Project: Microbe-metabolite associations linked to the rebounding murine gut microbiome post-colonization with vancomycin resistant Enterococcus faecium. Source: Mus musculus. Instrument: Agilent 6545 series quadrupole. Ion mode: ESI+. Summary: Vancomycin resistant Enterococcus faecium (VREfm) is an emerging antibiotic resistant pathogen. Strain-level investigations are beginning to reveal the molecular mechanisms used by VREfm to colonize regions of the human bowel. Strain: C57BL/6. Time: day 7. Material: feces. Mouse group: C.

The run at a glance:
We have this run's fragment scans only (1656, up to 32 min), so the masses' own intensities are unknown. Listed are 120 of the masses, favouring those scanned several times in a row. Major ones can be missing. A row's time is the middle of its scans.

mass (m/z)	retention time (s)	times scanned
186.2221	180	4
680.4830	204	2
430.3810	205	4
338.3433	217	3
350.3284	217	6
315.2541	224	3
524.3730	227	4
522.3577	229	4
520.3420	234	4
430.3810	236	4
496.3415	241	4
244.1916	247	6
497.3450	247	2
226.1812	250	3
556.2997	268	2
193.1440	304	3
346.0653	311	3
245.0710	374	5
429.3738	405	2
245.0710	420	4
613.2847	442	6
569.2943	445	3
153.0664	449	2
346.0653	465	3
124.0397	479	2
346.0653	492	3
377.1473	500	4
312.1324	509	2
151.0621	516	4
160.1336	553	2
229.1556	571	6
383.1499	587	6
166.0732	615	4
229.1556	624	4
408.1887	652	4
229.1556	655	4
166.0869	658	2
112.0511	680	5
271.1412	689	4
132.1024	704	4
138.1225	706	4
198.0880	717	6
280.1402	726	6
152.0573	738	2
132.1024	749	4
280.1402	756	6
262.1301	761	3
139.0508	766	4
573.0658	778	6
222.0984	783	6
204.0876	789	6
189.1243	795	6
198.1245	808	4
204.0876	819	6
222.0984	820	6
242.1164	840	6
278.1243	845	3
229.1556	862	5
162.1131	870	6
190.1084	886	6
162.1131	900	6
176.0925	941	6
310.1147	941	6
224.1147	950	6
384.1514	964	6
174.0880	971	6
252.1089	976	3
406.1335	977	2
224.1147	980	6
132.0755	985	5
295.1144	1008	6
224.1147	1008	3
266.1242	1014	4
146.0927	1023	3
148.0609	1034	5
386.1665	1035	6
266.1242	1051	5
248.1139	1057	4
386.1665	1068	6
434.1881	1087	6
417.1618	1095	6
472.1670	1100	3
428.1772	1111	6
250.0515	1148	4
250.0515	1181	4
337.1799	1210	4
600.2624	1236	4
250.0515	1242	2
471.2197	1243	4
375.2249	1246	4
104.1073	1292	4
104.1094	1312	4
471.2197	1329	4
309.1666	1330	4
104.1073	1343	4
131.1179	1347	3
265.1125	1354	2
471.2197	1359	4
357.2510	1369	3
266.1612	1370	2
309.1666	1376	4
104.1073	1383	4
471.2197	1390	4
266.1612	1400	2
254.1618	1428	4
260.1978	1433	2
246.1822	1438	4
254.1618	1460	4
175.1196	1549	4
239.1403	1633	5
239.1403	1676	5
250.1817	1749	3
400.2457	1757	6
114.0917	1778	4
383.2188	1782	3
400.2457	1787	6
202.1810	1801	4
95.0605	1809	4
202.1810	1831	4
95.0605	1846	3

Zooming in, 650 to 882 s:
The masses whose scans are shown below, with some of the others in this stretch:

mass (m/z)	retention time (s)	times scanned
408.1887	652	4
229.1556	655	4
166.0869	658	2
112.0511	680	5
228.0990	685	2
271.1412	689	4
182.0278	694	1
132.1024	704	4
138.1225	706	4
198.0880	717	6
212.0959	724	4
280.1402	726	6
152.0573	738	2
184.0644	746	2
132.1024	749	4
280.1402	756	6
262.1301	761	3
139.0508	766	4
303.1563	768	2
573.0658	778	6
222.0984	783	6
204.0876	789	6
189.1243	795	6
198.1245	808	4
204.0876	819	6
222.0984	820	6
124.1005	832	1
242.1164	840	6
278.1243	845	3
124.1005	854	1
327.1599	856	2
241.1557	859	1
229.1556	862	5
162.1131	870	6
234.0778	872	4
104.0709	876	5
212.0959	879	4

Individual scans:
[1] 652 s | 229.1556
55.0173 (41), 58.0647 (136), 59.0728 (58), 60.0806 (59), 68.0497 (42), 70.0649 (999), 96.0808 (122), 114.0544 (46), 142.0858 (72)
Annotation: The ion is C11H21N2O3+. Estimated probability 0.99. Likely class: Carboxylic acids and derivatives.
Annotated peaks: 142.0858: C7H12NO2+; 114.0544: C5H8NO2+; 96.0808: C6H10N+; 70.0649: C4H8N+; 68.0497: C4H6N+; 60.0806: C3H10N+; 58.0647: C3H8N+; 55.0173: C3H3O+

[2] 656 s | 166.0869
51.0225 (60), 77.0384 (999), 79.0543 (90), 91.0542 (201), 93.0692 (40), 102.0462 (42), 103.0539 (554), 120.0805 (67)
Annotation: Neutral formula C9H11NO2 ([M+H]+); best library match Phenylalanine, SMILES NC(Cc1ccccc1)C(=O)O. Belongs to Organic acids and derivatives > Carboxylic acids and derivatives.
Annotated peaks: 120.0805: C8H10N+ phenylalanine immonium; 103.0539: C8H7+; 93.0692: C7H9+ from *Cc1ccccc1; 91.0542: C7H7+ benzyl/tropylium; 79.0543: C6H7+ from *c1ccccc1; 77.0384: C6H5+ phenyl; 51.0225: C4H3+

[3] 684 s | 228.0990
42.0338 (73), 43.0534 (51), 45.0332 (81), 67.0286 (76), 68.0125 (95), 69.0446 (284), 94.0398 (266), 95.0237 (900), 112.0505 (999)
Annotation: Level 2: Deoxycytidine | C9H13N3O4 | [M+H]+ | OCC1OC(n2ccc(=N)nc2O)CC1O. Class: Nucleosides, nucleotides, and analogues / Pyrimidine nucleosides.
Annotated peaks: 112.0505: C4H6N3O+ from *n1ccc(=N)nc1O; 95.0237: C4H3N2O+; 94.0398: C4H4N3+; 69.0446: C3H5N2+; 68.0125: C3H2NO+; 67.0286: C3H3N2+; 45.0332: C2H5O+; 43.0534: C3H7+; 42.0338: C2H4N+

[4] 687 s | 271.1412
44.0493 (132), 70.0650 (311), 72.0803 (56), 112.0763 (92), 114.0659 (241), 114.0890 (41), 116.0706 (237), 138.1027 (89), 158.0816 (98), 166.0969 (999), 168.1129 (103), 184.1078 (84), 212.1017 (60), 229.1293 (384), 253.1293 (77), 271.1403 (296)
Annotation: C11H19N4O4+; most likely C11H18N4O4 as [M+H]+. No structure assigned. Estimated probability 0.99. Likely class: Carboxylic acids and derivatives.
Annotated peaks: 271.1403: C11H19N4O4+ precursor; 253.1293: C11H17N4O3+; 229.1293: C9H17N4O3+; 212.1017: C9H14N3O3+; 184.1078: C8H14N3O2+; 168.1129: C8H14N3O+; 166.0969: C8H12N3O+; 158.0816: C7H12NO3+; 138.1027: C7H12N3+; 116.0706: C5H10NO2+; 114.0659: C4H8N3O+; 112.0763: C6H10NO+; 72.0803: C4H10N+; 70.0650: C4H8N+; 44.0493: C2H6N+
Possible structures for C11H18N4O4 [M+H]+ (probability): 20% CC(=O)NC(CCCN=C1NC(=O)C(C)N1)C(=O)O (in silico); 80% other

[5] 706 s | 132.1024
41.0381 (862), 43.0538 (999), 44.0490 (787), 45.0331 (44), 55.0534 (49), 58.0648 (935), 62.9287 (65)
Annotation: Formula C6H13NO2, ion [M+H]+. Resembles Leucine (CC(C)CC(N)C(=O)O) but not peak for peak; possibly an isomer. Ambiguous: Norleucine (CCCCC(N)C(=O)O) fits too. Belongs to Organic acids and derivatives / Carboxylic acids and derivatives.
Annotated peaks: 55.0534: C4H7+; 44.0490: C2H6N+; 43.0538: C3H7+; 41.0381: C3H5+

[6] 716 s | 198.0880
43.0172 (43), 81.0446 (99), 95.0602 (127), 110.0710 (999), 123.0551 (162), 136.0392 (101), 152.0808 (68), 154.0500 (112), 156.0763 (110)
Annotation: Level 3: C8H11N3O3 | [M+H]+ | N-Acetylhistidine or isomer | CC(=O)NC(Cc1c[nH]cn1)C(=O)O. Belongs to Organic acids and derivatives > Carboxylic acids and derivatives.
Annotated peaks: 156.0763: C6H10N3O2+; 152.0808: C7H10N3O+; 110.0710: C5H8N3+; 95.0602: C5H7N2+; 43.0172: C2H3O+

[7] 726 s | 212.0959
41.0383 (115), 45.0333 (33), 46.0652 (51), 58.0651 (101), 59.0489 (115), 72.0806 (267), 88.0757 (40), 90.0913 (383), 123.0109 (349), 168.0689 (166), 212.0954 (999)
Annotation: The ion is C7H18NO4S+. Estimated probability 1.00. Likely class: Organic sulfonic acids and derivatives.
Annotated peaks: 212.0954: C7H18NO4S+ precursor; 168.0689: C5H14NO3S+; 123.0109: C3H7O3S+; 90.0913: C4H12NO+; 88.0757: C4H10NO+; 72.0806: C4H10N+; 59.0489: C3H7O+; 58.0651: C3H8N+; 46.0652: C2H8N+; 45.0333: C2H5O+; 41.0383: C3H5+

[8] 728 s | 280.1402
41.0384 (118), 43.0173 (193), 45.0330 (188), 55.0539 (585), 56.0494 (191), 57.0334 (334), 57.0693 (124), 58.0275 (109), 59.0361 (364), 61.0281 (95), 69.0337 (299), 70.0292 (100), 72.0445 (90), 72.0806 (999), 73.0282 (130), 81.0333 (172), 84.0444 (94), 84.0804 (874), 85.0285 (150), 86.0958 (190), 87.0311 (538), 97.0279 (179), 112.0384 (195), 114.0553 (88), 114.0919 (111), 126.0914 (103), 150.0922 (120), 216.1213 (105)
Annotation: C11H22NO7+; most likely C11H21NO7 as [M+H]+. No structure assigned. Estimated probability 0.95.
Annotated peaks: 126.0914: C7H12NO+; 114.0919: C6H12NO+; 114.0553: C5H8NO2+; 112.0384: C5H6NO2+; 97.0279: C5H5O2+; 86.0958: C5H12N+; 85.0285: C4H5O2+; 84.0804: C5H10N+; 84.0444: C4H6NO+; 81.0333: C5H5O+; 73.0282: C3H5O2+; 72.0806: C4H10N+; 72.0445: C3H6NO+; 70.0292: C3H4NO+; 69.0337: C4H5O+; 61.0281: C2H5O2+; 57.0693: C4H9+; 57.0334: C3H5O+; 56.0494: C3H6N+; 55.0539: C4H7+; 45.0330: C2H5O+; 43.0173: C2H3O+; 41.0384: C3H5+
Possible structures for C11H21NO7 [M+H]+ (probability): 10% CC(C)C(NCC(=O)C(O)C(O)C(O)CO)C(=O)O; 9% N-(1-deoxy-fructopyranos-1-yl)-valine betaine, CC(C)C(NCC1(O)OCC(O)C(O)C1O)C(=O)O; 7% N-(1-Deoxy-1-fructosyl)valine, CC(C)C(NCC1(O)OC(CO)C(O)C1O)C(=O)O; 74% other

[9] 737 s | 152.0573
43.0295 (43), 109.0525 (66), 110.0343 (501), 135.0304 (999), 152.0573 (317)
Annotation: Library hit: guanine; C5H5N5O; [M+H]+; c1(=O)nc(N)[nH]c2nc[nH]c12. Class: Imidazopyrimidines.
Annotated peaks: 152.0573: C5H6N5O+ precursor; 135.0304: C5H3N4O+; 110.0343: C4H4N3O+

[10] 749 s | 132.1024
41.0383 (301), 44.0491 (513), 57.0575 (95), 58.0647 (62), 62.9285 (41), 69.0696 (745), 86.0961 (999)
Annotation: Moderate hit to Isoleucine, C(C)(CC)C(N)C(=O)O; C6H13NO2 as [M+H]+. The formula is firmer than the structure. The spectrum does not separate it from Norleucine (CCCCC(N)C(=O)O). Class: Carboxylic acids and derivatives.
Annotated peaks: 86.0961: C5H12N+; 69.0696: C5H9+; 58.0647: C3H8N+; 44.0491: C2H6N+; 41.0383: C3H5+

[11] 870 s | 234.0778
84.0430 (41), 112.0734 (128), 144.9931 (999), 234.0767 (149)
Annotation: C7H17NNaO4S+; most likely C7H17NO4S as [M+Na]+. No structure assigned. Estimated probability 0.94. Likely class: Organic sulfonic acids and derivatives.
Annotated peaks: 234.0767: C7H17NNaO4S+ precursor; 144.9931: C3H6NaO3S+; 112.0734: C4H11NNaO+
Possible structures for C7H17NO4S [M+Na]+ (probability): 54% C[N+](C)(CCO)CCCS(=O)(=O)[O-]; 46% other

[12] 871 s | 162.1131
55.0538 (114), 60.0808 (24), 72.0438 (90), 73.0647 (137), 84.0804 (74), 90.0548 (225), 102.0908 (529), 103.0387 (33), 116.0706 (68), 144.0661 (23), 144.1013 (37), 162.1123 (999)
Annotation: The ion is C7H16NO3+. Estimated probability 1.00. Likely class: Carboxylic acids and derivatives.
Annotated peaks: 162.1123: C7H16NO3+ precursor; 144.1013: C7H14NO2+; 116.0706: C5H10NO2+; 103.0387: C4H7O3+; 102.0908: C5H12NO+; 90.0548: C3H8NO2+; 84.0804: C5H10N+; 73.0647: C4H9O+; 72.0438: C3H6NO+; 60.0808: C3H10N+; 55.0538: C4H7+

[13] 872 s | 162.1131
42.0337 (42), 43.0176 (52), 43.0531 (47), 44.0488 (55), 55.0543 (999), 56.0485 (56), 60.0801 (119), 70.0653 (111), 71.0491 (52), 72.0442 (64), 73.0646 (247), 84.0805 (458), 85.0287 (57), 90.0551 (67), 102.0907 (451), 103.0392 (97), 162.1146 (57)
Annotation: The ion is C7H16NO3+. Estimated probability 1.00.
Annotated peaks: 103.0392: C4H7O3+; 102.0907: C5H12NO+; 90.0551: C3H8NO2+; 85.0287: C4H5O2+; 84.0805: C5H10N+; 73.0646: C4H9O+; 72.0442: C3H6NO+; 71.0491: C4H7O+; 70.0653: C4H8N+; 60.0801: C3H10N+; 56.0485: C3H6N+; 55.0543: C4H7+; 44.0488: C2H6N+; 43.0531: C3H7+; 43.0176: C2H3O+; 42.0337: C2H4N+

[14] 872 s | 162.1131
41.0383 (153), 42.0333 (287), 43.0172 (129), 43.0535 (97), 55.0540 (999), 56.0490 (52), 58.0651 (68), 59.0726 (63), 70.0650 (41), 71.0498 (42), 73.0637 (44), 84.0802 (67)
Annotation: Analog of 2-Hydroxyoctanoic acid (CCCCCCC(O)C(=O)O); mass difference +0.9952, +N -CH. Formula C7H15NO3, [M+H]+. The formula is firmer than the structure.
Annotated peaks: 56.0490: C3H6N+; 55.0540: C4H7+; 43.0535: C3H7+; 43.0172: C2H3O+; 42.0333: C2H4N+; 41.0383: C3H5+

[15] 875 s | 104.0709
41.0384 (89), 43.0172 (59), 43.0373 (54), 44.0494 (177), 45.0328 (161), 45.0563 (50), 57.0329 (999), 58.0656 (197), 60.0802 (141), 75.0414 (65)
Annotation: Formula C4H9NO2, ion [M+H]+. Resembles 3-aminoisobutanoic acid (CC(CN)C(=O)O) but not peak for peak; possibly an isomer. (Organic acids and derivatives / Carboxylic acids and derivatives).
Annotated peaks: 58.0656: C3H8N+; 57.0329: C3H5O+; 45.0328: C2H5O+; 41.0384: C3H5+

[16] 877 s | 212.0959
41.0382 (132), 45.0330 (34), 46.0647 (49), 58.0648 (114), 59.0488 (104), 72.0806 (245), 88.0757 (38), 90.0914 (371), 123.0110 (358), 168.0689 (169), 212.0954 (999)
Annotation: The ion is C7H18NO4S+. Estimated probability 1.00. Likely class: Organic sulfonic acids and derivatives.
Annotated peaks: 212.0954: C7H18NO4S+ precursor; 168.0689: C5H14NO3S+; 123.0110: C3H7O3S+; 90.0914: C4H12NO+; 88.0757: C4H10NO+; 72.0806: C4H10N+; 59.0488: C3H7O+; 58.0648: C3H8N+; 46.0647: C2H8N+; 45.0330: C2H5O+; 41.0382: C3H5+

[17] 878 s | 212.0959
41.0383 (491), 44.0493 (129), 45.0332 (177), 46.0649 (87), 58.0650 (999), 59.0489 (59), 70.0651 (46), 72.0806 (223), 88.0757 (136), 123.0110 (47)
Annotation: The ion is C7H18NO4S+. Estimated probability 0.98. Likely class: Organic sulfonic acids and derivatives.
Annotated peaks: 123.0110: C3H7O3S+; 88.0757: C4H10NO+; 72.0806: C4H10N+; 70.0651: C4H8N+; 59.0489: C3H7O+; 58.0650: C3H8N+; 46.0649: C2H8N+; 45.0332: C2H5O+; 44.0493: C2H6N+; 41.0383: C3H5+

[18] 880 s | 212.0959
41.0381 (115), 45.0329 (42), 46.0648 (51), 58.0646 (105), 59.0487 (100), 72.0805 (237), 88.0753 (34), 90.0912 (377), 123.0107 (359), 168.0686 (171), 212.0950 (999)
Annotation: The ion is C7H18NO4S+. Estimated probability 1.00. Likely class: Organic sulfonic acids and derivatives.
Annotated peaks: 212.0950: C7H18NO4S+ precursor; 168.0686: C5H14NO3S+; 123.0107: C3H7O3S+; 90.0912: C4H12NO+; 88.0753: C4H10NO+; 72.0805: C4H10N+; 59.0487: C3H7O+; 58.0646: C3H8N+; 46.0648: C2H8N+; 45.0329: C2H5O+; 41.0381: C3H5+

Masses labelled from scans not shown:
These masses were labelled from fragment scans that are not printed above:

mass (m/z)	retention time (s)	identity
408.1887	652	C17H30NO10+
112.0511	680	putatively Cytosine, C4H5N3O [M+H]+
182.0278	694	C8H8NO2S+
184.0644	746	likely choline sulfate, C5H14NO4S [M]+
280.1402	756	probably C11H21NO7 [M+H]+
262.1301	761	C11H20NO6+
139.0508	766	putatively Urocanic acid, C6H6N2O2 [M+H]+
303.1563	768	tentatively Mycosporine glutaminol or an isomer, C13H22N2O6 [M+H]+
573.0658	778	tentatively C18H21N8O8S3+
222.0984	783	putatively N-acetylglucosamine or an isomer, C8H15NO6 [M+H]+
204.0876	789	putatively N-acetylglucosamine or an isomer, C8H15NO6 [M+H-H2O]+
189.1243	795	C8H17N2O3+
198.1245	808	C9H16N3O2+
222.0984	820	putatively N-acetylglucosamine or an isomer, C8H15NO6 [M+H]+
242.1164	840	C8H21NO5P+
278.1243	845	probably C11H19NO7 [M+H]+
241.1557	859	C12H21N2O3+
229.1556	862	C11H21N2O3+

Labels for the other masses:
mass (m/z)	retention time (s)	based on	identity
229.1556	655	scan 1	C11H21N2O3+
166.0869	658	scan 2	putatively Phenylalanine, C9H11NO2 [M+H]+
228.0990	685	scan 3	putatively Deoxycytidine, C9H13N3O4 [M+H]+
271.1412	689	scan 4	probably C11H18N4O4 [M+H]+
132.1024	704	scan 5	tentatively Leucine or an isomer, C6H13NO2 [M+H]+
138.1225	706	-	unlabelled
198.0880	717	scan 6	tentatively N-Acetylhistidine or an isomer, C8H11N3O3 [M+H]+
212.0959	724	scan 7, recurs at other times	C7H18NO4S+ (perhaps background, or a peak's tail)
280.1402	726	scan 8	probably C11H21NO7 [M+H]+
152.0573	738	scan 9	putatively guanine, C5H5N5O [M+H]+
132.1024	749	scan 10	tentatively Isoleucine or an isomer, C6H13NO2 [M+H]+
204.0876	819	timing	probably [M+H-H2O]+ of the molecule that gives 222.0984 (putatively N-acetylglucosamine or an isomer)
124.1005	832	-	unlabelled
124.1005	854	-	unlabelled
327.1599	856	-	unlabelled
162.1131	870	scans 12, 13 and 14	probably C7H15NO3 [M+H]+
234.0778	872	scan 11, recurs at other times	probably C7H17NO4S [M+Na]+ (perhaps background, or a peak's tail)
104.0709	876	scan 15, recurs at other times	tentatively 3-aminoisobutanoic acid or an isomer, C4H9NO2 [M+H]+ (perhaps background, or a peak's tail)
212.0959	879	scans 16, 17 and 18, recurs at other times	C7H18NO4S+ (perhaps background, or a peak's tail)

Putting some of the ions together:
- At 820 s, 2 masses probably come from one molecule, putatively N-acetylglucosamine or an isomer (C8H15NO6): 222.0984 [M+H]+ and 204.0876 [M+H-H2O]+.